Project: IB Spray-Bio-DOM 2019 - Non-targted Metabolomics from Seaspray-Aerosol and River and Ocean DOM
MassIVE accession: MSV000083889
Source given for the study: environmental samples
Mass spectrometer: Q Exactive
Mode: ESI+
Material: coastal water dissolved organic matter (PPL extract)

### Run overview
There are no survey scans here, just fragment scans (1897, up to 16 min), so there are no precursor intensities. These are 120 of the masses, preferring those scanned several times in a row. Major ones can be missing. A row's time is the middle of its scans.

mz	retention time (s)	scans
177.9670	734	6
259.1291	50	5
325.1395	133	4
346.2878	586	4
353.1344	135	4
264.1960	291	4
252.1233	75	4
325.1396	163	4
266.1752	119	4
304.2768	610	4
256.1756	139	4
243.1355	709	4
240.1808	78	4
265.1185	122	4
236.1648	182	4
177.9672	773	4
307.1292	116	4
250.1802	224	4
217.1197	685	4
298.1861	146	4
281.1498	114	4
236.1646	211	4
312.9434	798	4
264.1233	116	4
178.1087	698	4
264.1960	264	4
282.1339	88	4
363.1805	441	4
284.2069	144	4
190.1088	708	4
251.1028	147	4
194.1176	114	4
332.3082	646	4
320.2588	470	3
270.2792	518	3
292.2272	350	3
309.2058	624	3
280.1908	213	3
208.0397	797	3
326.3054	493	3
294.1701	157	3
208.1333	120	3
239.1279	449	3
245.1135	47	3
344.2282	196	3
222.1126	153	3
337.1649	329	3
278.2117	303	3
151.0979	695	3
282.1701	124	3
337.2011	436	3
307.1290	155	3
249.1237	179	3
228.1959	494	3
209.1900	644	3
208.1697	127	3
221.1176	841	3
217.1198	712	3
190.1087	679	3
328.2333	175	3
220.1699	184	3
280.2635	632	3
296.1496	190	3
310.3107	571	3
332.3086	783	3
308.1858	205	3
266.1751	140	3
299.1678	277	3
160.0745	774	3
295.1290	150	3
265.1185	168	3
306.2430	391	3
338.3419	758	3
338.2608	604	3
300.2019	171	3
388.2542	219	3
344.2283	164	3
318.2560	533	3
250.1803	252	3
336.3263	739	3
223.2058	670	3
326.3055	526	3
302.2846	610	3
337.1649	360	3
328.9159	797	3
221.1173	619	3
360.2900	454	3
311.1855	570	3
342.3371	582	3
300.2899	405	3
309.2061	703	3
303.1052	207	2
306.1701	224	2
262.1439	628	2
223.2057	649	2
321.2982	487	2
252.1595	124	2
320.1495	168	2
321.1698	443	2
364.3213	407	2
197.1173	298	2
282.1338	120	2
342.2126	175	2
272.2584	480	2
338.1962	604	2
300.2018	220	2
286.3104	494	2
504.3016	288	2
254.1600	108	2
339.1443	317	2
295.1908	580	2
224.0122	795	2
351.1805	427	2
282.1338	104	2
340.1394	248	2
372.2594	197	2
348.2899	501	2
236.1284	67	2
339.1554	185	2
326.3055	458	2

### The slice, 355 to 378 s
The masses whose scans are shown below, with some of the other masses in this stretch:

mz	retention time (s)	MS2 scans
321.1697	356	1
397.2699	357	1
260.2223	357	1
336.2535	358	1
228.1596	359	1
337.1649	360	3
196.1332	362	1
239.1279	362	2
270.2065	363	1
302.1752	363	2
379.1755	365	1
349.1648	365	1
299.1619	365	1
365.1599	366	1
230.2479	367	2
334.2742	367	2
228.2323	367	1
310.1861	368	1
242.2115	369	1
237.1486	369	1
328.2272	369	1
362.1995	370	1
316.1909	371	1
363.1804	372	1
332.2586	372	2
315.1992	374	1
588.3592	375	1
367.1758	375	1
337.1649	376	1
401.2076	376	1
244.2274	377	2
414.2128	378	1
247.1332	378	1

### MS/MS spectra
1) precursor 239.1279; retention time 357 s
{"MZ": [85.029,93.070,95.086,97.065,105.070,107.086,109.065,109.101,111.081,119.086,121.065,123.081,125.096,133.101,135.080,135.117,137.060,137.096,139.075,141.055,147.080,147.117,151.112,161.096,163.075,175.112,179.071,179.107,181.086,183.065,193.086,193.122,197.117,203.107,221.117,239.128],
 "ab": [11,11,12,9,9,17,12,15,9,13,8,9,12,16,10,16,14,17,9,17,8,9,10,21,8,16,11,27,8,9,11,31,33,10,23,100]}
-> C13H19O4+; most likely C13H18O4 as [M+H]+. No structure assigned. Estimated probability 0.92.
Assigned peaks:
  m/z 85.029 C4H5O2+
  m/z 93.070 C7H9+
  m/z 95.086 C7H11+
  m/z 97.065 C6H9O+
  m/z 105.070 C8H9+
  m/z 107.086 C8H11+
  m/z 109.065 C7H9O+
  m/z 109.101 C8H13+
  m/z 111.081 C7H11O+
  m/z 119.086 C9H11+
  m/z 121.065 C8H9O+
  m/z 123.081 C8H11O+
  m/z 125.096 C8H13O+
  m/z 133.101 C10H13+
  m/z 135.080 C9H11O+
  m/z 135.117 C10H15+
  m/z 137.060 C8H9O2+
  m/z 137.096 C9H13O+
  m/z 139.075 C8H11O2+
  m/z 141.055 C7H9O3+
  m/z 147.080 C10H11O+
  m/z 147.117 C11H15+
  m/z 151.112 C10H15O+
  m/z 161.096 C11H13O+
  m/z 163.075 C10H11O2+
  m/z 175.112 C12H15O+
  m/z 179.071 C10H11O3+
  m/z 179.107 C11H15O2+
  m/z 181.086 C10H13O3+
  m/z 183.065 C9H11O4+
  m/z 193.086 C11H13O3+
  m/z 193.122 C12H17O2+
  m/z 197.117 C11H17O3+
  m/z 203.107 C13H15O2+
  m/z 221.117 C13H17O3+
  m/z 239.128 C13H19O4+ (precursor)

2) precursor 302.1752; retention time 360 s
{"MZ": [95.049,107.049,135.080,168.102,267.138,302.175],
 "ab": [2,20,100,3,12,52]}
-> Ion formula C18H24NO3+; adduct and structure open. Estimated probability 1.00. Class: Benzene and substituted derivatives.
Assigned peaks:
  m/z 107.049 C7H7O+
  m/z 135.080 C9H11O+
  m/z 267.138 C18H19O2+
  m/z 302.175 C18H24NO3+ (precursor)

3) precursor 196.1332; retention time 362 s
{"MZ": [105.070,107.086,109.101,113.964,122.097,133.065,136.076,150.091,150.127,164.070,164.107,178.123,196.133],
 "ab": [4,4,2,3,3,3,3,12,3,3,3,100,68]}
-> Ion formula C11H18NO2+; adduct and structure open. Estimated probability 1.00.
Assigned peaks:
  m/z 105.070 C8H9+
  m/z 150.091 C9H12NO+
  m/z 178.123 C11H16NO+
  m/z 196.133 C11H18NO2+ (precursor)

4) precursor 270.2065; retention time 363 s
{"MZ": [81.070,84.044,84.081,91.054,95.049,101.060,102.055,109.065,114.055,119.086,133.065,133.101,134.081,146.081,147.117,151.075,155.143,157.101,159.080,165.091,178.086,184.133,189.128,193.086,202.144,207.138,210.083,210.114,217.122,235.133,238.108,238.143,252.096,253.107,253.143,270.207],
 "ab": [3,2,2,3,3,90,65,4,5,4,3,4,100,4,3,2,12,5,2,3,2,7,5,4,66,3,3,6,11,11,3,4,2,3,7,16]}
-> Ion formula C15H28NO3+; adduct and structure open. Estimated probability 0.95. Class: Carboxylic acids and derivatives.
Assigned peaks:
  m/z 101.060 C5H9O2+
  m/z 102.055 C4H8NO2+
  m/z 114.055 C5H8NO2+
  m/z 133.101 C10H13+
  m/z 134.081 C5H12NO3+
  m/z 146.081 C6H12NO3+
  m/z 155.143 C10H19O+
  m/z 157.101 C12H13+
  m/z 184.133 C10H18NO2+
  m/z 189.128 C13H17O+
  m/z 202.144 C10H20NO3+
  m/z 270.207 C15H28NO3+ (precursor)

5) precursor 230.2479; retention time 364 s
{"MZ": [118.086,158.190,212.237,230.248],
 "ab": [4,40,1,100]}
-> Ion formula C14H32NO+; adduct and structure open. Estimated probability 1.00.
Assigned peaks:
  m/z 158.190 C10H24N+
  m/z 230.248 C14H32NO+ (precursor)

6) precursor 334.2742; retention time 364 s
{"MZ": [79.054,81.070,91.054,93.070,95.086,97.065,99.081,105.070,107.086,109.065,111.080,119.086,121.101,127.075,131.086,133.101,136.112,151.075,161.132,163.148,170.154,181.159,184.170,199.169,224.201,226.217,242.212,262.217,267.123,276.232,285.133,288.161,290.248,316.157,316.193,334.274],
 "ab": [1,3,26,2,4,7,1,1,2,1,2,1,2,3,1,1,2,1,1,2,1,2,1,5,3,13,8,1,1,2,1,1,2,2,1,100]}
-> C21H36NO2+; most likely C21H36NO2 as [M]+. No structure assigned. Estimated probability 0.76.
Assigned peaks:
  m/z 79.054 C6H7+
  m/z 81.070 C6H9+
  m/z 91.054 C7H7+
  m/z 93.070 C7H9+
  m/z 95.086 C7H11+
  m/z 97.065 C6H9O+
  m/z 107.086 C8H11+
  m/z 111.080 C7H11O+
  m/z 121.101 C9H13+
  m/z 127.075 C7H11O2+
  m/z 136.112 C9H14N+
  m/z 163.148 C12H19+
  m/z 181.159 C12H21O+
  m/z 199.169 C12H23O2+
  m/z 224.201 C14H26NO+
  m/z 226.217 C14H28NO+
  m/z 242.212 C14H28NO2+
  m/z 262.217 C17H28NO+
  m/z 276.232 C18H30NO+
  m/z 290.248 C19H32NO+
  m/z 334.274 C21H36NO2+ (precursor)

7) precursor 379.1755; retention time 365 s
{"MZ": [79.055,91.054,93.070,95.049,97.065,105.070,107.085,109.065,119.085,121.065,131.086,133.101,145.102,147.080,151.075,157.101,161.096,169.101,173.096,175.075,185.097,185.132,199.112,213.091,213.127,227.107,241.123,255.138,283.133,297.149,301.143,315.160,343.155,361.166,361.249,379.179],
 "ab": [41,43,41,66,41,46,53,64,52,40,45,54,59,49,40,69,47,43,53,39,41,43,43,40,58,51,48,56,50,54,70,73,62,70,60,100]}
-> C20H27O7+; most likely C20H26O7 as [M+H]+. No structure assigned. Estimated probability 0.90.
Assigned peaks:
  m/z 79.055 C6H7+
  m/z 91.054 C7H7+
  m/z 93.070 C7H9+
  m/z 95.049 C6H7O+
  m/z 97.065 C6H9O+
  m/z 105.070 C8H9+
  m/z 107.085 C8H11+
  m/z 109.065 C7H9O+
  m/z 119.085 C9H11+
  m/z 121.065 C8H9O+
  m/z 131.086 C10H11+
  m/z 133.101 C10H13+
  m/z 145.102 C11H13+
  m/z 147.080 C10H11O+
  m/z 151.075 C9H11O2+
  m/z 157.101 C12H13+
  m/z 161.096 C11H13O+
  m/z 169.101 C13H13+
  m/z 173.096 C12H13O+
  m/z 175.075 C11H11O2+
  m/z 185.097 C13H13O+
  m/z 185.132 C14H17+
  m/z 199.112 C14H15O+
  m/z 213.091 C14H13O2+
  m/z 213.127 C15H17O+
  m/z 227.107 C15H15O2+
  m/z 241.123 C16H17O2+
  m/z 255.138 C17H19O2+
  m/z 283.133 C18H19O3+
  m/z 297.149 C19H21O3+
  m/z 301.143 C18H21O4+
  m/z 315.160 C19H23O4+
  m/z 343.155 C20H23O5+
  m/z 361.166 C20H25O6+
  m/z 379.179 C20H27O7+ (precursor)

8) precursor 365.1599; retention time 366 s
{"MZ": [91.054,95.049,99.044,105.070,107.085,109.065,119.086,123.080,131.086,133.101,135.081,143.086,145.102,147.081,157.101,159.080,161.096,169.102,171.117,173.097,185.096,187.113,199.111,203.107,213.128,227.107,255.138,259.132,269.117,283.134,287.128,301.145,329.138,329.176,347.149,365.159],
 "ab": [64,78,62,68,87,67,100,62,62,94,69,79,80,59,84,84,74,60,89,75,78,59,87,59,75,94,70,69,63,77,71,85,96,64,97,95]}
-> C19H25O7+; most likely C19H24O7 as [M+H]+. No structure assigned. Estimated probability 0.84.
Assigned peaks:
  m/z 91.054 C7H7+
  m/z 95.049 C6H7O+
  m/z 99.044 C5H7O2+
  m/z 105.070 C8H9+
  m/z 107.085 C8H11+
  m/z 109.065 C7H9O+
  m/z 119.086 C9H11+
  m/z 123.080 C8H11O+
  m/z 131.086 C10H11+
  m/z 133.101 C10H13+
  m/z 135.081 C9H11O+
  m/z 143.086 C11H11+
  m/z 145.102 C11H13+
  m/z 147.081 C10H11O+
  m/z 157.101 C12H13+
  m/z 159.080 C11H11O+
  m/z 161.096 C11H13O+
  m/z 169.102 C13H13+
  m/z 171.117 C13H15+
  m/z 173.097 C12H13O+
  m/z 185.096 C13H13O+
  m/z 187.113 C13H15O+
  m/z 199.111 C14H15O+
  m/z 203.107 C13H15O2+
  m/z 213.128 C15H17O+
  m/z 227.107 C15H15O2+
  m/z 255.138 C17H19O2+
  m/z 269.117 C17H17O3+
  m/z 283.134 C18H19O3+
  m/z 287.128 C17H19O4+
  m/z 329.138 C19H21O5+
  m/z 347.149 C19H23O6+
  m/z 365.159 C19H25O7+ (precursor)

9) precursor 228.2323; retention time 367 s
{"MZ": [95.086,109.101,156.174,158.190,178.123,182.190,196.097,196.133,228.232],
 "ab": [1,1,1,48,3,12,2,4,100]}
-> C14H30NO+; most likely C14H29NO as [M+H]+. No structure assigned. Estimated probability 0.81.
Assigned peaks:
  m/z 158.190 C10H24N+
  m/z 182.190 C12H24N+
  m/z 228.232 C14H30NO+ (precursor)

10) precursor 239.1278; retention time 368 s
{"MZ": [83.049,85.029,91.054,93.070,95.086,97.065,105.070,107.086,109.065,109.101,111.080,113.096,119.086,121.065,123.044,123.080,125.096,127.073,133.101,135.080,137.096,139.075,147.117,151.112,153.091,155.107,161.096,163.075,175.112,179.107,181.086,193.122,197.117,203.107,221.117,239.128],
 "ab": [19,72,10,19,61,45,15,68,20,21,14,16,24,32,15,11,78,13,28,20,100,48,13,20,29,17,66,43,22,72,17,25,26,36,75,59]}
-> C13H19O4+; most likely C13H18O4 as [M+H]+. No structure assigned. Estimated probability 0.96.
Assigned peaks:
  m/z 83.049 C5H7O+
  m/z 85.029 C4H5O2+
  m/z 91.054 C7H7+
  m/z 93.070 C7H9+
  m/z 95.086 C7H11+
  m/z 97.065 C6H9O+
  m/z 105.070 C8H9+
  m/z 107.086 C8H11+
  m/z 109.065 C7H9O+
  m/z 109.101 C8H13+
  m/z 111.080 C7H11O+
  m/z 113.096 C7H13O+
  m/z 119.086 C9H11+
  m/z 121.065 C8H9O+
  m/z 123.044 C7H7O2+
  m/z 123.080 C8H11O+
  m/z 125.096 C8H13O+
  m/z 133.101 C10H13+
  m/z 135.080 C9H11O+
  m/z 137.096 C9H13O+
  m/z 139.075 C8H11O2+
  m/z 147.117 C11H15+
  m/z 151.112 C10H15O+
  m/z 153.091 C9H13O2+
  m/z 155.107 C9H15O2+
  m/z 161.096 C11H13O+
  m/z 163.075 C10H11O2+
  m/z 175.112 C12H15O+
  m/z 179.107 C11H15O2+
  m/z 181.086 C10H13O3+
  m/z 193.122 C12H17O2+
  m/z 197.117 C11H17O3+
  m/z 203.107 C13H15O2+
  m/z 221.117 C13H17O3+
  m/z 239.128 C13H19O4+ (precursor)

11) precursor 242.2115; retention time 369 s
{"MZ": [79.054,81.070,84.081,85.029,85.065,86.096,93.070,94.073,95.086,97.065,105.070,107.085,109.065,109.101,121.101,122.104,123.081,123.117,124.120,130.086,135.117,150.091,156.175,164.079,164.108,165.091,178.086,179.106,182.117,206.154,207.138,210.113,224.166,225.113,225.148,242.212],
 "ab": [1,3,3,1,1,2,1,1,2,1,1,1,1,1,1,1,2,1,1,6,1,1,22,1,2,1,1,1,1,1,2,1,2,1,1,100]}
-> Ion formula C14H28NO2+; adduct and structure open. Estimated probability 0.94.
Assigned peaks:
  m/z 81.070 C6H9+
  m/z 84.081 C5H10N+
  m/z 85.029 C4H5O2+
  m/z 85.065 C5H9O+
  m/z 86.096 C5H12N+
  m/z 95.086 C7H11+
  m/z 105.070 C8H9+
  m/z 107.085 C8H11+
  m/z 121.101 C9H13+
  m/z 123.081 C8H11O+
  m/z 123.117 C9H15+
  m/z 130.086 C6H12NO2+
  m/z 156.175 C10H22N+
  m/z 242.212 C14H28NO2+ (precursor)

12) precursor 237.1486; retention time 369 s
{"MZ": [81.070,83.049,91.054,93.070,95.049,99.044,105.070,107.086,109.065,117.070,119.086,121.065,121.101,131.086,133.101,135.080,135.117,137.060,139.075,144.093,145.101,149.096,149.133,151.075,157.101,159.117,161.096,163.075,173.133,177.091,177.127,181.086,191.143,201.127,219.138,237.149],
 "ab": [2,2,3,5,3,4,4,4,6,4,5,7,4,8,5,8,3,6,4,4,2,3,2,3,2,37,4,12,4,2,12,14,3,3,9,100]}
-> C14H21O3+; most likely C14H20O3 as [M+H]+. No structure assigned. Estimated probability 0.90.
Assigned peaks:
  m/z 81.070 C6H9+
  m/z 83.049 C5H7O+
  m/z 91.054 C7H7+
  m/z 93.070 C7H9+
  m/z 95.049 C6H7O+
  m/z 99.044 C5H7O2+
  m/z 105.070 C8H9+
  m/z 107.086 C8H11+
  m/z 109.065 C7H9O+
  m/z 117.070 C9H9+
  m/z 119.086 C9H11+
  m/z 121.065 C8H9O+
  m/z 121.101 C9H13+
  m/z 131.086 C10H11+
  m/z 133.101 C10H13+
  m/z 135.080 C9H11O+
  m/z 135.117 C10H15+
  m/z 137.060 C8H9O2+
  m/z 139.075 C8H11O2+
  m/z 144.093 C11H12+•
  m/z 145.101 C11H13+
  m/z 149.096 C10H13O+
  m/z 149.133 C11H17+
  m/z 151.075 C9H11O2+
  m/z 157.101 C12H13+
  m/z 159.117 C12H15+
  m/z 161.096 C11H13O+
  m/z 163.075 C10H11O2+
  m/z 173.133 C13H17+
  m/z 177.091 C11H13O2+
  m/z 177.127 C12H17O+
  m/z 181.086 C10H13O3+
  m/z 191.143 C13H19O+
  m/z 201.127 C14H17O+
  m/z 219.138 C14H19O2+
  m/z 237.149 C14H21O3+ (precursor)

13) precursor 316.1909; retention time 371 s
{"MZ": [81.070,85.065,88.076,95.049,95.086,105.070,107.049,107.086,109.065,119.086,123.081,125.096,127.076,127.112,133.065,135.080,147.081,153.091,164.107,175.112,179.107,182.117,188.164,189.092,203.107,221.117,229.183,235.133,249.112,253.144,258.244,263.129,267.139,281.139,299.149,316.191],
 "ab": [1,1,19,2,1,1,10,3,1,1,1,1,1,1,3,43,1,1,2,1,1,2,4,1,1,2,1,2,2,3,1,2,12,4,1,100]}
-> C19H26NO3+; most likely C19H25NO3 as [M+H]+. No structure assigned. Estimated probability 0.97.
Assigned peaks:
  m/z 88.076 C4H10NO+
  m/z 95.049 C6H7O+
  m/z 107.049 C7H7O+
  m/z 107.086 C8H11+
  m/z 133.065 C9H9O+
  m/z 135.080 C9H11O+
  m/z 164.107 C10H14NO+
  m/z 182.117 C10H16NO2+
  m/z 221.117 C13H17O3+
  m/z 235.133 C14H19O3+
  m/z 316.191 C19H26NO3+ (precursor)

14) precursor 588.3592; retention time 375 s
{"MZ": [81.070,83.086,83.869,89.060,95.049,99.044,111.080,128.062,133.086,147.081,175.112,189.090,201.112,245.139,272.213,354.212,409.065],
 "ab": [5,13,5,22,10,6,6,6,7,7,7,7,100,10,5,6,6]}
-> C26H54NO13+; most likely C26H50O13 as [M+NH4]+. No structure assigned. Estimated probability 0.92.
Structure candidates for C26H50O13 [M+NH4]+, most likely first:
  O=C(CCCCCCC(=O)OCCOCCOCCOCCOCCO)OCCOCCOCCOCCO (in silico) (19%)
  other (81%)
Assigned peaks:
  m/z 81.070 C6H9+
  m/z 83.086 C6H11+
  m/z 89.060 C4H9O2+
  m/z 95.049 C6H7O+
  m/z 99.044 C5H7O2+
  m/z 111.080 C7H11O+
  m/z 133.086 C6H13O3+
  m/z 147.081 C10H11O+
  m/z 175.112 C12H15O+
  m/z 201.112 C10H17O4+
  m/z 245.139 C12H21O5+
  m/z 354.212 C15H32NO8+

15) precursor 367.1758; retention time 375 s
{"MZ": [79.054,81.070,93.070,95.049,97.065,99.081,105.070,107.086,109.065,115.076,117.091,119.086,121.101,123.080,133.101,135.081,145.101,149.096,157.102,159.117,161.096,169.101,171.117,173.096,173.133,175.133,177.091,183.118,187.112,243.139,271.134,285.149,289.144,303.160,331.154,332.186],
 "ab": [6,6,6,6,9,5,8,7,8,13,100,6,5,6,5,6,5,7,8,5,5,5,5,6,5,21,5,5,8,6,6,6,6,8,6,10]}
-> C19H27O7+; most likely C19H26O7 as [M+H]+. No structure assigned. Estimated probability 0.93.
Assigned peaks:
  m/z 79.054 C6H7+
  m/z 81.070 C6H9+
  m/z 93.070 C7H9+
  m/z 95.049 C6H7O+
  m/z 97.065 C6H9O+
  m/z 99.081 C6H11O+
  m/z 105.070 C8H9+
  m/z 107.086 C8H11+
  m/z 109.065 C7H9O+
  m/z 115.076 C6H11O2+
  m/z 117.091 C6H13O2+
  m/z 119.086 C9H11+
  m/z 121.101 C9H13+
  m/z 123.080 C8H11O+
  m/z 133.101 C10H13+
  m/z 135.081 C9H11O+
  m/z 145.101 C11H13+
  m/z 149.096 C10H13O+
  m/z 157.102 C12H13+
  m/z 159.117 C12H15+
  m/z 161.096 C11H13O+
  m/z 169.101 C13H13+
  m/z 171.117 C13H15+
  m/z 173.096 C12H13O+
  m/z 173.133 C13H17+
  m/z 175.133 C9H19O3+
  m/z 177.091 C11H13O2+
  m/z 183.118 C14H15+
  m/z 187.112 C13H15O+
  m/z 243.139 C16H19O2+
  m/z 271.134 C17H19O3+
  m/z 285.149 C18H21O3+
  m/z 289.144 C17H21O4+
  m/z 303.160 C18H23O4+
  m/z 331.154 C19H23O5+

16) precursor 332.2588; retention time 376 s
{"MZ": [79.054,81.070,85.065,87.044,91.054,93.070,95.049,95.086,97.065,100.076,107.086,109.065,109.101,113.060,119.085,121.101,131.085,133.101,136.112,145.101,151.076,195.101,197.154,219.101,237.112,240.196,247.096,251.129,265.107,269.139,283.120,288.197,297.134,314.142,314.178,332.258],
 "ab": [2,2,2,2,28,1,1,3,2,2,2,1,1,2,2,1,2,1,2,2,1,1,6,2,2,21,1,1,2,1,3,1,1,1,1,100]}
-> Ion formula probably C21H34NO2+. A better scan would help confirm this. Estimated probability 0.79.
Assigned peaks:
  m/z 79.054 C6H7+
  m/z 81.070 C6H9+
  m/z 85.065 C5H9O+
  m/z 87.044 C4H7O2+
  m/z 91.054 C7H7+
  m/z 93.070 C7H9+
  m/z 95.049 C6H7O+
  m/z 95.086 C7H11+
  m/z 97.065 C6H9O+
  m/z 100.076 C5H10NO+
  m/z 107.086 C8H11+
  m/z 109.065 C7H9O+
  m/z 109.101 C8H13+
  m/z 113.060 C6H9O2+
  m/z 119.085 C9H11+
  m/z 121.101 C9H13+
  m/z 131.085 C10H11+
  m/z 133.101 C10H13+
  m/z 136.112 C9H14N+
  m/z 145.101 C11H13+
  m/z 151.076 C9H11O2+
  m/z 197.154 C12H21O2+
  m/z 240.196 C14H26NO2+
  m/z 288.197 C18H26NO2+
  m/z 332.258 C21H34NO2+ (precursor)

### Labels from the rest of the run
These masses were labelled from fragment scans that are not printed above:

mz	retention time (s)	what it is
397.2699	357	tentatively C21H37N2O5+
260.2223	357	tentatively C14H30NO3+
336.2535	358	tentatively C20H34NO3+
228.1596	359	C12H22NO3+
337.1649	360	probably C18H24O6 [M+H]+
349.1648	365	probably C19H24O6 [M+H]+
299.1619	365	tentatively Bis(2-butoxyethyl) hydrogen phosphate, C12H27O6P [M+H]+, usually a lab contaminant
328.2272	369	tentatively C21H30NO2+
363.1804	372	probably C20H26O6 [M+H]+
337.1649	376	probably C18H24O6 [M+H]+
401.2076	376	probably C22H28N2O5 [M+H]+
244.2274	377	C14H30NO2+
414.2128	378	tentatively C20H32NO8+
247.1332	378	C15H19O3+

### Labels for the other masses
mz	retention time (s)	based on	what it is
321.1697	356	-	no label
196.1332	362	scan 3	C11H18NO2+
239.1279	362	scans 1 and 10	probably C13H18O4 [M+H]+
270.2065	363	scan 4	C15H28NO3+
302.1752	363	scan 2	C18H24NO3+
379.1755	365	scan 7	probably C20H26O7 [M+H]+
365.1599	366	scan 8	probably C19H24O7 [M+H]+
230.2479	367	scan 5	C14H32NO+
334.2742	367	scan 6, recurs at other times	probably C21H36NO2 [M]+ (perhaps background, or a peak's tail)
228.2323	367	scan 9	probably C14H29NO [M+H]+
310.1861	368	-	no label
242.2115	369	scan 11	C14H28NO2+
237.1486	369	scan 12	probably C14H20O3 [M+H]+
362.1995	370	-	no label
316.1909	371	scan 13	probably C19H25NO3 [M+H]+
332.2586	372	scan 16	tentatively C21H34NO2+
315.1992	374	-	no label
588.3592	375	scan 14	probably C26H50O13 [M+NH4]+
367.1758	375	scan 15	probably C19H26O7 [M+H]+